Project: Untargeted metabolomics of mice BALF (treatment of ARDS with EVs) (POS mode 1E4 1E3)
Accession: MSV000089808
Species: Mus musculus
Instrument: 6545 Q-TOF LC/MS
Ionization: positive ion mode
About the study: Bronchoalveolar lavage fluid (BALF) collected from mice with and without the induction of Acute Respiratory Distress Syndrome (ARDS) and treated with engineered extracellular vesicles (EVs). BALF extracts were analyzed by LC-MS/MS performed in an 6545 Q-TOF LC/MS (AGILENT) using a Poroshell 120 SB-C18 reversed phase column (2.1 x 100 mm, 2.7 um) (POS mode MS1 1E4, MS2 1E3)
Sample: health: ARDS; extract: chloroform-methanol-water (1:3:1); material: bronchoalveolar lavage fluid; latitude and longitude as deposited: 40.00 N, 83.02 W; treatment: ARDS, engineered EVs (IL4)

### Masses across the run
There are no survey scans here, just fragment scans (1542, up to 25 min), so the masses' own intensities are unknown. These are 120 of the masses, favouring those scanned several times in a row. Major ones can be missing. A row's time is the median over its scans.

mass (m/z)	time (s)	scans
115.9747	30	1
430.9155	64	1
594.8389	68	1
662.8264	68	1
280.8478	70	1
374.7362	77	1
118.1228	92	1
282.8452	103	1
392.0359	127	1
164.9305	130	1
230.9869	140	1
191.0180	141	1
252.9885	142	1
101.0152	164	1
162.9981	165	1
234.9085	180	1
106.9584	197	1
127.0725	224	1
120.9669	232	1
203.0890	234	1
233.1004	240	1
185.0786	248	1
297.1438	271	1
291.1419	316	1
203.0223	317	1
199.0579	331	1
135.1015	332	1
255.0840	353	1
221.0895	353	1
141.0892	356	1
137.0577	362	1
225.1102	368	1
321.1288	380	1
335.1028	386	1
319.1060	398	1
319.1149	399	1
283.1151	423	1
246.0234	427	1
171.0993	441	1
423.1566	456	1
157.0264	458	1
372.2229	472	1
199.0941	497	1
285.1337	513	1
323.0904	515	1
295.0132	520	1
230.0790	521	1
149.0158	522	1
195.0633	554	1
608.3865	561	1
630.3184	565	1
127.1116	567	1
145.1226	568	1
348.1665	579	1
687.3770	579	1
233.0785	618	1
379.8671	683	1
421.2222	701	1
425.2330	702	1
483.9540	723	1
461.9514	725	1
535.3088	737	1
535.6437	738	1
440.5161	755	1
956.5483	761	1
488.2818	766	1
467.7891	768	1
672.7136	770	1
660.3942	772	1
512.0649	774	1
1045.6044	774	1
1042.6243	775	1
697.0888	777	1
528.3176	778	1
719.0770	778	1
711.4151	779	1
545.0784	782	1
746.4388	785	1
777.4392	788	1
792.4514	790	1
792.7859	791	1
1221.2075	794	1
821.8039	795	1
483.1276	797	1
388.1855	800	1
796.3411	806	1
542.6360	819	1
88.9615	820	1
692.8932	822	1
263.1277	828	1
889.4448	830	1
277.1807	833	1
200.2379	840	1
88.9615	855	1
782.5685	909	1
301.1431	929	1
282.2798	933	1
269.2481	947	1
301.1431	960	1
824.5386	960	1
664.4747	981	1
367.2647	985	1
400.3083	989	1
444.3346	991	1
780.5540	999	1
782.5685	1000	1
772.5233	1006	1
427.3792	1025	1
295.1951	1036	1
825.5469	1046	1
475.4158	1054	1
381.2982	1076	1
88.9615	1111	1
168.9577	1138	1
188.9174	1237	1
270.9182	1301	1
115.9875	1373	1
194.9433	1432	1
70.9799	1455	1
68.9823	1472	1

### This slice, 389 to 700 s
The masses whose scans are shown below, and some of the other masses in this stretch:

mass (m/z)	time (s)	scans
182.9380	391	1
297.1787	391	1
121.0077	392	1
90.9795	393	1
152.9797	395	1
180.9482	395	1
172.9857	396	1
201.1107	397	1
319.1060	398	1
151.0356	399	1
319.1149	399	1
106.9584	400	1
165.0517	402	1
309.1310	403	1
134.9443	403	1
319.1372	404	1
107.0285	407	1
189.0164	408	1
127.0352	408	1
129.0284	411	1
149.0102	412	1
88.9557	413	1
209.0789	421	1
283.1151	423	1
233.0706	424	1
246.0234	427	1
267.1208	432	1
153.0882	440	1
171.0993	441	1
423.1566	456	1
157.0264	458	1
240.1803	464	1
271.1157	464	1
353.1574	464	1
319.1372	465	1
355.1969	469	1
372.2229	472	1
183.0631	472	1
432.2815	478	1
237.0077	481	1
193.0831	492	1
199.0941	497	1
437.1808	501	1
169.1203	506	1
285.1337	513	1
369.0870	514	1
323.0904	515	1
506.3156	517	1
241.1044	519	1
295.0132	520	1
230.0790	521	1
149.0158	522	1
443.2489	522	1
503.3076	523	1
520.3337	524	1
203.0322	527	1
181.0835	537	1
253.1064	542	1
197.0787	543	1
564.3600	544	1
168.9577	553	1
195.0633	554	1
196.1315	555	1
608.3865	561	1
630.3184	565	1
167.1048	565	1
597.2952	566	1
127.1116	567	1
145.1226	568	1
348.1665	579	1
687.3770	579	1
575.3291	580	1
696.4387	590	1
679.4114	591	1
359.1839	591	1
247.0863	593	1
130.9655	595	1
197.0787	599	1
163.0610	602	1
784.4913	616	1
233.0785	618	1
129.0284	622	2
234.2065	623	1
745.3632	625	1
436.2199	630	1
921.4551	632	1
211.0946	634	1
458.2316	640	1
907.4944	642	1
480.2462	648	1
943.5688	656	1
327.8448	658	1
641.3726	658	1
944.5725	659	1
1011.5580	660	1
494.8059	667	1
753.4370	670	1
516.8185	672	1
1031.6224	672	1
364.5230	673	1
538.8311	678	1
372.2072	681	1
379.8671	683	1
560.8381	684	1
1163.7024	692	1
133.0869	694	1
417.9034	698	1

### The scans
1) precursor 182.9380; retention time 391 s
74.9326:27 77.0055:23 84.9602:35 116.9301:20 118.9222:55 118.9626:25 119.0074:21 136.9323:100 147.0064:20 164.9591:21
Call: Losses from the precursor: CH2O2 to 136.9323, CH2O2 + H2O to 118.9222, H3PO4 to 84.9602.

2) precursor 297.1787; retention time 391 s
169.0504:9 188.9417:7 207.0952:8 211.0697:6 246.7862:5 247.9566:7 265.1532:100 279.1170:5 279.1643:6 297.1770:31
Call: Ion formula probably C13H26N2NaO4+. Estimated probability 0.57. Class: Carboxylic acids and derivatives.
Assigned peaks:
211.0697 C7H12N2NaO4+
265.1532 C12H22N2NaO3+
297.1770 C13H26N2NaO4+ precursor

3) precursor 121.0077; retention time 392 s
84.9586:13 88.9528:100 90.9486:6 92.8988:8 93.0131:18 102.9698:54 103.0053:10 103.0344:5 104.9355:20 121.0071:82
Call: Likely inorganic or metal-containing ion. Estimated probability 0.80.

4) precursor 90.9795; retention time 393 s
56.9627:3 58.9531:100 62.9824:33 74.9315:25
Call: Likely inorganic or metal-containing ion. Estimated probability 0.80.

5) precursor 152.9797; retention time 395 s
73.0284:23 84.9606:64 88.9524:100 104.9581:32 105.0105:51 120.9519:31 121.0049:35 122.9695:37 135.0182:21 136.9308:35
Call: Likely inorganic or metal-containing ion. Estimated probability 0.80.

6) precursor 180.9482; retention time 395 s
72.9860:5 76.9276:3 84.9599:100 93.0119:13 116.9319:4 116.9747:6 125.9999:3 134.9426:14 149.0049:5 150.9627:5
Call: Likely inorganic or metal-containing ion. Estimated probability 0.80.

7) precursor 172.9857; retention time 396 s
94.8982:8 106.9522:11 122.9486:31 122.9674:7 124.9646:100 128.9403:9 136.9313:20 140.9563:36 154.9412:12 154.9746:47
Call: Likely inorganic or metal-containing ion. Estimated probability 0.80.

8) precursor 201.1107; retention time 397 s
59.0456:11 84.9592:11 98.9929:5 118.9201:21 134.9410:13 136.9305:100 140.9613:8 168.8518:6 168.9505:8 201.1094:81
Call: Likely inorganic or metal-containing ion. Estimated probability 0.80.

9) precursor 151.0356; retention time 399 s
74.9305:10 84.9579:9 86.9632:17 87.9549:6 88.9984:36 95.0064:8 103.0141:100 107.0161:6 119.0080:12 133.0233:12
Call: Losses from the precursor: CH4O to 119.0080. Candidate ion formulas, none certain: C3H7N2O5+ 0.33.

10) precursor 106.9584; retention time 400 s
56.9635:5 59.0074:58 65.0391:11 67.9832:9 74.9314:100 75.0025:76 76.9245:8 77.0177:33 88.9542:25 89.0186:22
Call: Losses from the precursor: CH4O to 74.9314.

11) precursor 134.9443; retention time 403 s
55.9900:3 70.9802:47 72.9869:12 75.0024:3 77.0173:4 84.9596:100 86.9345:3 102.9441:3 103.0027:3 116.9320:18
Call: Likely inorganic or metal-containing ion. Estimated probability 0.80.

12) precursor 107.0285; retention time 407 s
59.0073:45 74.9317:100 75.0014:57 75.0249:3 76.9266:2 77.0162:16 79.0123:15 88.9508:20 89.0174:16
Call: Losses from the precursor: H2O to 89.0174, CH4O to 75.0014.

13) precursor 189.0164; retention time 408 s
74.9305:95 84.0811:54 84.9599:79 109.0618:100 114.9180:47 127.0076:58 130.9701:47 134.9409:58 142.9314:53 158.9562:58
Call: Likely inorganic or metal-containing ion. Estimated probability 0.65.

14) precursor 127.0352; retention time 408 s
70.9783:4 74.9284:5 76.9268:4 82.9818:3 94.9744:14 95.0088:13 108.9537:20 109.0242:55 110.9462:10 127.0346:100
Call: Likely magnesium adduct ion: MgC3H7N2O2+. A better scan would help confirm this. Estimated probability 0.68.

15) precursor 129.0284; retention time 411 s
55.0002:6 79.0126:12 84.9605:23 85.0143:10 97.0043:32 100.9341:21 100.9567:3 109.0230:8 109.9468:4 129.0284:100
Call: Likely inorganic or metal-containing ion. A better scan would help confirm this. Estimated probability 0.75.

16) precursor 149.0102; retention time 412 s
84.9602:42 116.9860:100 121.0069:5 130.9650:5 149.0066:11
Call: Likely inorganic or metal-containing ion. Estimated probability 0.80.

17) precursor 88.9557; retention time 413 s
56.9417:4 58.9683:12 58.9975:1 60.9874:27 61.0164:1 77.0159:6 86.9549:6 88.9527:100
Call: Likely inorganic or metal-containing ion. Estimated probability 0.80.

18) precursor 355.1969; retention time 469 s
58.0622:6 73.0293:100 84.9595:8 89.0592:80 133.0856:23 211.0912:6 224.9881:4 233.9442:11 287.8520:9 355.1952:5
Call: The ion is C15H31O9+. This ion alone may not settle the call. Estimated probability 0.91.
Assigned peaks:
73.0293 C3H5O2+
89.0592 C4H9O2+
133.0856 C6H13O3+
355.1952 C15H31O9+ precursor

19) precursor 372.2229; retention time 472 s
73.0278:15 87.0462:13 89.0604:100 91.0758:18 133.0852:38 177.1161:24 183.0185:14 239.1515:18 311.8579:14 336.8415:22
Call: [M+NH4]+ of C15H30O9, probably O=C(O)CCOCCOCCOCCOCCOCCOCCO. Estimated probability 0.70.
Assigned peaks:
73.0278 C3H5O2+
89.0604 C4H9O2+ from *CCOCCO
91.0758 C4H11O2+ from *CCOCCO
133.0852 C6H13O3+ from *CCOCCOCCO
239.1515 C13H21NO3+•
Candidates for C15H30O9 [M+NH4]+, with the chance of each:
O=C(O)CCOCCOCCOCCOCCOCCOCCO 0.70
something else 0.30

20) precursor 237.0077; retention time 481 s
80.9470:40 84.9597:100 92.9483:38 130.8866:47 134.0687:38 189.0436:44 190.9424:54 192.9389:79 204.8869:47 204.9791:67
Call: Likely inorganic or metal-containing ion. Estimated probability 0.65.

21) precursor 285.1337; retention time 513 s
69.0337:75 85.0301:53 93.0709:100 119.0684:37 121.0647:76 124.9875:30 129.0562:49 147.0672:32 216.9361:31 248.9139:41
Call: Ion formula probably C14H21O6+. Much of the strong signal is not assigned to this ion.

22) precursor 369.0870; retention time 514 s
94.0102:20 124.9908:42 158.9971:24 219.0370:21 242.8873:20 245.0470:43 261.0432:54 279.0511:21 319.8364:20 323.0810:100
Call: Losses from the precursor: CH2O2 to 323.0810.

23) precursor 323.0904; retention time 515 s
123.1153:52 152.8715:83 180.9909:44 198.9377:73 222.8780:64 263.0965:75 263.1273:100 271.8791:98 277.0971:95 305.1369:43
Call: Ion formula probably C14H20KO6+. This ion alone may not settle the call. Much of the strong signal is not assigned to this ion.

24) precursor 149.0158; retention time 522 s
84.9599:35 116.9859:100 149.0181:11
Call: Likely inorganic or metal-containing ion. Estimated probability 0.80.

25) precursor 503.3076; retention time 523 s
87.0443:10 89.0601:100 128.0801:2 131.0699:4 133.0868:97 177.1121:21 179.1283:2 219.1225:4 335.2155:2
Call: [M+H]+ of undecaethylene glycol (C22H46O12); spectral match. OCCOCCOCCOCCOCCOCCOCCOCCOCCOCCOCCO Stereochemistry is not determined. Class: Organic oxygen compounds / Organooxygen compounds.
Assigned peaks:
87.0443 C4H7O2+
89.0601 C4H9O2+ from *CCOCCO
131.0699 C6H11O3+
133.0868 C6H13O3+ from *CCOCCOCCO
177.1121 C8H17O4+ from *CCOCCOCCOCCO

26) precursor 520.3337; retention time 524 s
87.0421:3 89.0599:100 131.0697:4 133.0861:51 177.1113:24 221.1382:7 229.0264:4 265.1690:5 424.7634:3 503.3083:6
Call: Appears at about the same time as scan 25, and together they fit one molecule, C22H46O12, as [M+H]+ there and [M+NH4]+ here. undecaethylene glycol, OCCOCCOCCOCCOCCOCCOCCOCCOCCOCCOCCO; C22H46O12, [M+NH4]+. No standard was run. Estimated probability 0.94. Class: Organooxygen compounds.
Assigned peaks:
89.0599 C4H9O2+ from *CCOCCO
133.0861 C6H13O3+ from *CCOCCOCCO
221.1382 C10H21O5+ from *CCOCCOCCOCCOCCO
503.3083 C22H47O12+
Candidates for C22H46O12 [M+NH4]+, with the chance of each:
undecaethylene glycol, OCCOCCOCCOCCOCCOCCOCCOCCOCCOCCOCCO 0.94
something else 0.06

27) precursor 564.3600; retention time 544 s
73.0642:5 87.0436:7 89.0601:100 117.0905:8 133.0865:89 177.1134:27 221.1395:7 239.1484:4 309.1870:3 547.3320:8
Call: C24H50O13, [M+NH4]+: dodecaethylene glycol or an isomer (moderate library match). C(COCCOCCO)OCCOCCOCCOCCOCCOCCOCCOCCOCCO. Compound class: Organooxygen compounds.
Assigned peaks:
73.0642 C4H9O+
87.0436 C4H7O2+
89.0601 C4H9O2+
117.0905 C6H13O2+
133.0865 C6H13O3+
221.1395 C10H21O5+
547.3320 C24H51O13+

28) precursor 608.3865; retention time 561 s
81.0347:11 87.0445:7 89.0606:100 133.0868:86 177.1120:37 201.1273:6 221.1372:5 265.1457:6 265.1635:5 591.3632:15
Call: HO-PEG13-OH, OCCOCCOCCOCCOCCOCCOCCOCCOCCOCCOCCOCCOCCO; C26H54O14, [M+NH4]+. No standard was run. Estimated probability 0.92. Class: Organooxygen compounds.
Assigned peaks:
87.0445 C4H7O2+
89.0606 C4H9O2+ from *CCOCCO
133.0868 C6H13O3+ from *CCOCCOCCO
177.1120 C8H17O4+ from *CCOCCOCCOCCO
201.1273 C14H17O+
Candidates for C26H54O14 [M+NH4]+, with the chance of each:
HO-PEG13-OH, OCCOCCOCCOCCOCCOCCOCCOCCOCCOCCOCCOCCOCCO 0.92
something else 0.08

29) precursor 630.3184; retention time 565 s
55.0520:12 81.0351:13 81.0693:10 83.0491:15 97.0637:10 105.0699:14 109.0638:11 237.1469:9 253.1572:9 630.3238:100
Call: Unassigned.

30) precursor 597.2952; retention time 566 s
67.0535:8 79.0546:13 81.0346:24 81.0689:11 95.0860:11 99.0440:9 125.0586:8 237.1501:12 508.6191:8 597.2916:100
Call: Unassigned.

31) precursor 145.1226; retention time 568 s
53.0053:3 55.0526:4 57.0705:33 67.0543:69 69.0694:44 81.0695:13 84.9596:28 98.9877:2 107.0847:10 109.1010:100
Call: C8H17O2+; most likely C8H16O2 as [M+H]+. No structure assigned. Estimated probability 0.93.
Assigned peaks:
57.0705 C4H9+
67.0543 C5H7+
69.0694 C5H9+
81.0695 C6H9+
109.1010 C8H13+

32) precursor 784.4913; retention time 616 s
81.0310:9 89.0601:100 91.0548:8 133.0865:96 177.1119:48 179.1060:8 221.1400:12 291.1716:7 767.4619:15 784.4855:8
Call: HO-PEG17-OH, OCCOCCOCCOCCOCCOCCOCCOCCOCCOCCOCCOCCOCCOCCOCCOCCOCCO; C34H70O18, [M+NH4]+. No standard was run. Estimated probability 1.00. Class: Organooxygen compounds.
Assigned peaks:
89.0601 C4H9O2+ from *CCOCCO
91.0548 C7H7+
133.0865 C6H13O3+ from *CCOCCOCCO
177.1119 C8H17O4+ from *CCOCCOCCOCCO
179.1060 C11H15O2+
767.4619 C34H71O18+
784.4855 C34H74NO18+ precursor
Candidates for C34H70O18 [M+NH4]+, with the chance of each:
HO-PEG17-OH, OCCOCCOCCOCCOCCOCCOCCOCCOCCOCCOCCOCCOCCOCCOCCOCCOCCO 1.00
something else 0.00

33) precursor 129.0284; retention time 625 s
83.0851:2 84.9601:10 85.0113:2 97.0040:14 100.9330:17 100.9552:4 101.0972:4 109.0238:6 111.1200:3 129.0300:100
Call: Likely inorganic or metal-containing ion. A better scan would help confirm this. Estimated probability 0.76.

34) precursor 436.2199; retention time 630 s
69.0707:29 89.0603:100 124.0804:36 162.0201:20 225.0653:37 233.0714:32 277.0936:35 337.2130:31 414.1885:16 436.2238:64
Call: No confident match or formula.

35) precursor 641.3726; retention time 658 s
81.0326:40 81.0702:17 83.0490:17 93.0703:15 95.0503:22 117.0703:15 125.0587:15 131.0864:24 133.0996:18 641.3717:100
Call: Not annotated.

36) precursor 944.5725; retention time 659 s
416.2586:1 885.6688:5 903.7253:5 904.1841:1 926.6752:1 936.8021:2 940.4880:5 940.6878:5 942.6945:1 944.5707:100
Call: Ion formula probably C42H87O22+. The selected precursor is its M+1 isotope peak.

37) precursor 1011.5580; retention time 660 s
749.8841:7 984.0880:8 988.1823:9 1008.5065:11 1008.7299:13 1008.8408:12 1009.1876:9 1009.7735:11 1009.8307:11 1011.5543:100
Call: Ion formula probably C43H88NaO24+. This ion alone may not settle the call.

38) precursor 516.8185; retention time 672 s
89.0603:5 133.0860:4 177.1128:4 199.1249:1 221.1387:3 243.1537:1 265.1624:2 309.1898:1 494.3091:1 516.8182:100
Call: Unassigned.

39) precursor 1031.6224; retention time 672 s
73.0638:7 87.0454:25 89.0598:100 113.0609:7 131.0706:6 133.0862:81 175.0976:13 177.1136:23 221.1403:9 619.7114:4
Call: Ion formula probably C46H95O24+. This ion alone may not settle the call. Estimated probability 0.74.
Assigned peaks:
89.0598 C4H9O2+
131.0706 C6H11O3+
133.0862 C6H13O3+
175.0976 C8H15O4+

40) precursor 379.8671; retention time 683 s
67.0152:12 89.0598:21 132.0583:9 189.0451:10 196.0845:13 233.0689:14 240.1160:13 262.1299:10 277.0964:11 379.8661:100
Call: Unassigned.

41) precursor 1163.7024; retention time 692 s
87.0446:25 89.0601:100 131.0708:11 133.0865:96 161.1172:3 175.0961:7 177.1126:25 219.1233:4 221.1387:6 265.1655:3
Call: Ion formula probably C52H107O27+. Estimated probability 0.76.
Assigned peaks:
87.0446 C4H7O2+
89.0601 C4H9O2+
131.0708 C6H11O3+
133.0865 C6H13O3+
175.0961 C8H15O4+
177.1126 C8H17O4+
219.1233 C10H19O5+
221.1387 C10H21O5+

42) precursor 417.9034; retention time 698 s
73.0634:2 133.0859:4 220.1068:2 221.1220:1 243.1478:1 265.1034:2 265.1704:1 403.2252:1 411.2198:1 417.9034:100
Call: Unassigned.

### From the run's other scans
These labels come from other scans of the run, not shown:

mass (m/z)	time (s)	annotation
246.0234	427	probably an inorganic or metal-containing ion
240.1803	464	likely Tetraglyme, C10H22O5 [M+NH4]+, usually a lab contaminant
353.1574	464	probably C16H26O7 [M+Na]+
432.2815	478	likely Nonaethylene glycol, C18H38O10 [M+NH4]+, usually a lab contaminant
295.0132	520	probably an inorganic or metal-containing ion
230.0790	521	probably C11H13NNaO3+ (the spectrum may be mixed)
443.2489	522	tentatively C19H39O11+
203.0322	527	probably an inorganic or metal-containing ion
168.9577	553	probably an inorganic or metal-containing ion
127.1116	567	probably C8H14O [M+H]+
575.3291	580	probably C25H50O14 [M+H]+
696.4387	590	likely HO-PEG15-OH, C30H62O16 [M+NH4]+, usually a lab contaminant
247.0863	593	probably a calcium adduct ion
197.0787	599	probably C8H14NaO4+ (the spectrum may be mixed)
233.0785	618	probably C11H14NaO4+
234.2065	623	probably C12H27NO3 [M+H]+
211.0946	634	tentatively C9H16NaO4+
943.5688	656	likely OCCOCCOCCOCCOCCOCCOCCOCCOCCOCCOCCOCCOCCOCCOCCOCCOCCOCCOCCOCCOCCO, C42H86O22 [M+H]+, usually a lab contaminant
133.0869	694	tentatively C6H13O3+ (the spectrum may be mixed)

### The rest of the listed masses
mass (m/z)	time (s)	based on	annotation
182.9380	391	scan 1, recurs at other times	no label (perhaps background, or a peak's tail)
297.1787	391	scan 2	tentatively C13H26N2NaO4+
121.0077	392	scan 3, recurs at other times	probably an inorganic or metal-containing ion (perhaps background, or a peak's tail)
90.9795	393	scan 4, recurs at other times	probably an inorganic or metal-containing ion (perhaps background, or a peak's tail)
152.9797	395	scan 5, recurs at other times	probably an inorganic or metal-containing ion (perhaps background, or a peak's tail)
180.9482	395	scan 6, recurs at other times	probably an inorganic or metal-containing ion (perhaps background, or a peak's tail)
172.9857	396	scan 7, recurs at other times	probably an inorganic or metal-containing ion (perhaps background, or a peak's tail)
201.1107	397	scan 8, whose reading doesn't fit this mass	no label
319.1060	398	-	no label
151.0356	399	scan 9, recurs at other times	no label (perhaps background, or a peak's tail)
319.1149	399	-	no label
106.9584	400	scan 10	no label
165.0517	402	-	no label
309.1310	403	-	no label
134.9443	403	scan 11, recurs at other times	probably an inorganic or metal-containing ion (perhaps background, or a peak's tail)
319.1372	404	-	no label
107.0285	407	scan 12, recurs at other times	no label (perhaps background, or a peak's tail)
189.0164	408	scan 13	probably an inorganic or metal-containing ion
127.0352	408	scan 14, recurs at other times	probably a magnesium adduct ion (perhaps background, or a peak's tail)
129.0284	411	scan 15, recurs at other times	probably an inorganic or metal-containing ion (perhaps background, or a peak's tail)
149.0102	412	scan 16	probably an inorganic or metal-containing ion
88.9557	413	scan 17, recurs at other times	probably an inorganic or metal-containing ion (perhaps background, or a peak's tail)
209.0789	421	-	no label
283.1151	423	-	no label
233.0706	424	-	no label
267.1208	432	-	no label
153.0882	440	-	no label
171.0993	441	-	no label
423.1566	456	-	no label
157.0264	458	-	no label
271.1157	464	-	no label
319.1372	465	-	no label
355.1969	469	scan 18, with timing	probably [M+H]+ of the molecule that gives 372.2229 (likely O=C(O)CCOCCOCCOCCOCCOCCOCCO), usually a lab contaminant
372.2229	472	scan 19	likely O=C(O)CCOCCOCCOCCOCCOCCOCCO, C15H30O9 [M+NH4]+, usually a lab contaminant
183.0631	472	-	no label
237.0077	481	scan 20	probably an inorganic or metal-containing ion
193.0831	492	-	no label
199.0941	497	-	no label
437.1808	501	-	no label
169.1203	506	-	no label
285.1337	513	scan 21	tentatively C14H21O6+ (the spectrum may be mixed)
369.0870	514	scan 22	no label
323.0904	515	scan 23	tentatively C14H20KO6+ (the spectrum may be mixed)
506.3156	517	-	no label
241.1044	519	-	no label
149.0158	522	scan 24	probably an inorganic or metal-containing ion
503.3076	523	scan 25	putatively undecaethylene glycol, C22H46O12 [M+H]+, usually a lab contaminant
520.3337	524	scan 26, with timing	probably [M+NH4]+ of the molecule that gives 503.3076 (putatively undecaethylene glycol), usually a lab contaminant
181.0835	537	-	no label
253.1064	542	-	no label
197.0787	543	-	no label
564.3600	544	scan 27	tentatively dodecaethylene glycol or an isomer, C24H50O13 [M+NH4]+, usually a lab contaminant
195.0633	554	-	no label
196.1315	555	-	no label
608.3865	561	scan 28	HO-PEG13-OH, C26H54O14 [M+NH4]+, usually a lab contaminant
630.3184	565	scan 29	no label
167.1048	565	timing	probably [M+Na]+ of the molecule that gives 145.1226 (C8H16O2)
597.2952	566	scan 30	no label
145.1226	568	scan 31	probably C8H16O2 [M+H]+
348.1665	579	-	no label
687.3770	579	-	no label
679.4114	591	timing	probably [M+H]+ of the molecule that gives 696.4387 (likely HO-PEG15-OH), usually a lab contaminant
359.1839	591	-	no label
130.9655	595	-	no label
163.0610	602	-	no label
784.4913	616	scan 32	HO-PEG17-OH, C34H70O18 [M+NH4]+, usually a lab contaminant
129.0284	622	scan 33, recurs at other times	probably an inorganic or metal-containing ion (perhaps background, or a peak's tail)
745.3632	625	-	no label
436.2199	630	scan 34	no label
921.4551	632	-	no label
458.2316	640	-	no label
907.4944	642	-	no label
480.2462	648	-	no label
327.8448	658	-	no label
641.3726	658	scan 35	no label
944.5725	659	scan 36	perhaps an isotope peak of C42H87O22+
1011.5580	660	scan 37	tentatively C43H88NaO24+
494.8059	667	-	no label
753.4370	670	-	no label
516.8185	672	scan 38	no label
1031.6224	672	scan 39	tentatively C46H95O24+
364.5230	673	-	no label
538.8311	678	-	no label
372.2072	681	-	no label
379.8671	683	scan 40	no label
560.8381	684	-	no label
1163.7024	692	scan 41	tentatively C52H107O27+
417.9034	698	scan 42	no label

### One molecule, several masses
- At 472 s, 2 masses probably come from one molecule, likely O=C(O)CCOCCOCCOCCOCCOCCOCCO (C15H30O9), usually a lab contaminant: 372.2229 [M+NH4]+ and 355.1969 [M+H]+.
- At 523 s, 2 masses probably come from one molecule, putatively undecaethylene glycol (C22H46O12), usually a lab contaminant: 503.3076 [M+H]+ and 520.3337 [M+NH4]+.
- At 568 s, 2 masses probably come from one molecule, C8H16O2: 145.1226 [M+H]+ and 167.1048 [M+Na]+.
- At 590 s, 2 masses probably come from one molecule, likely HO-PEG15-OH (C30H62O16), usually a lab contaminant: 696.4387 [M+NH4]+ and 679.4114 [M+H]+.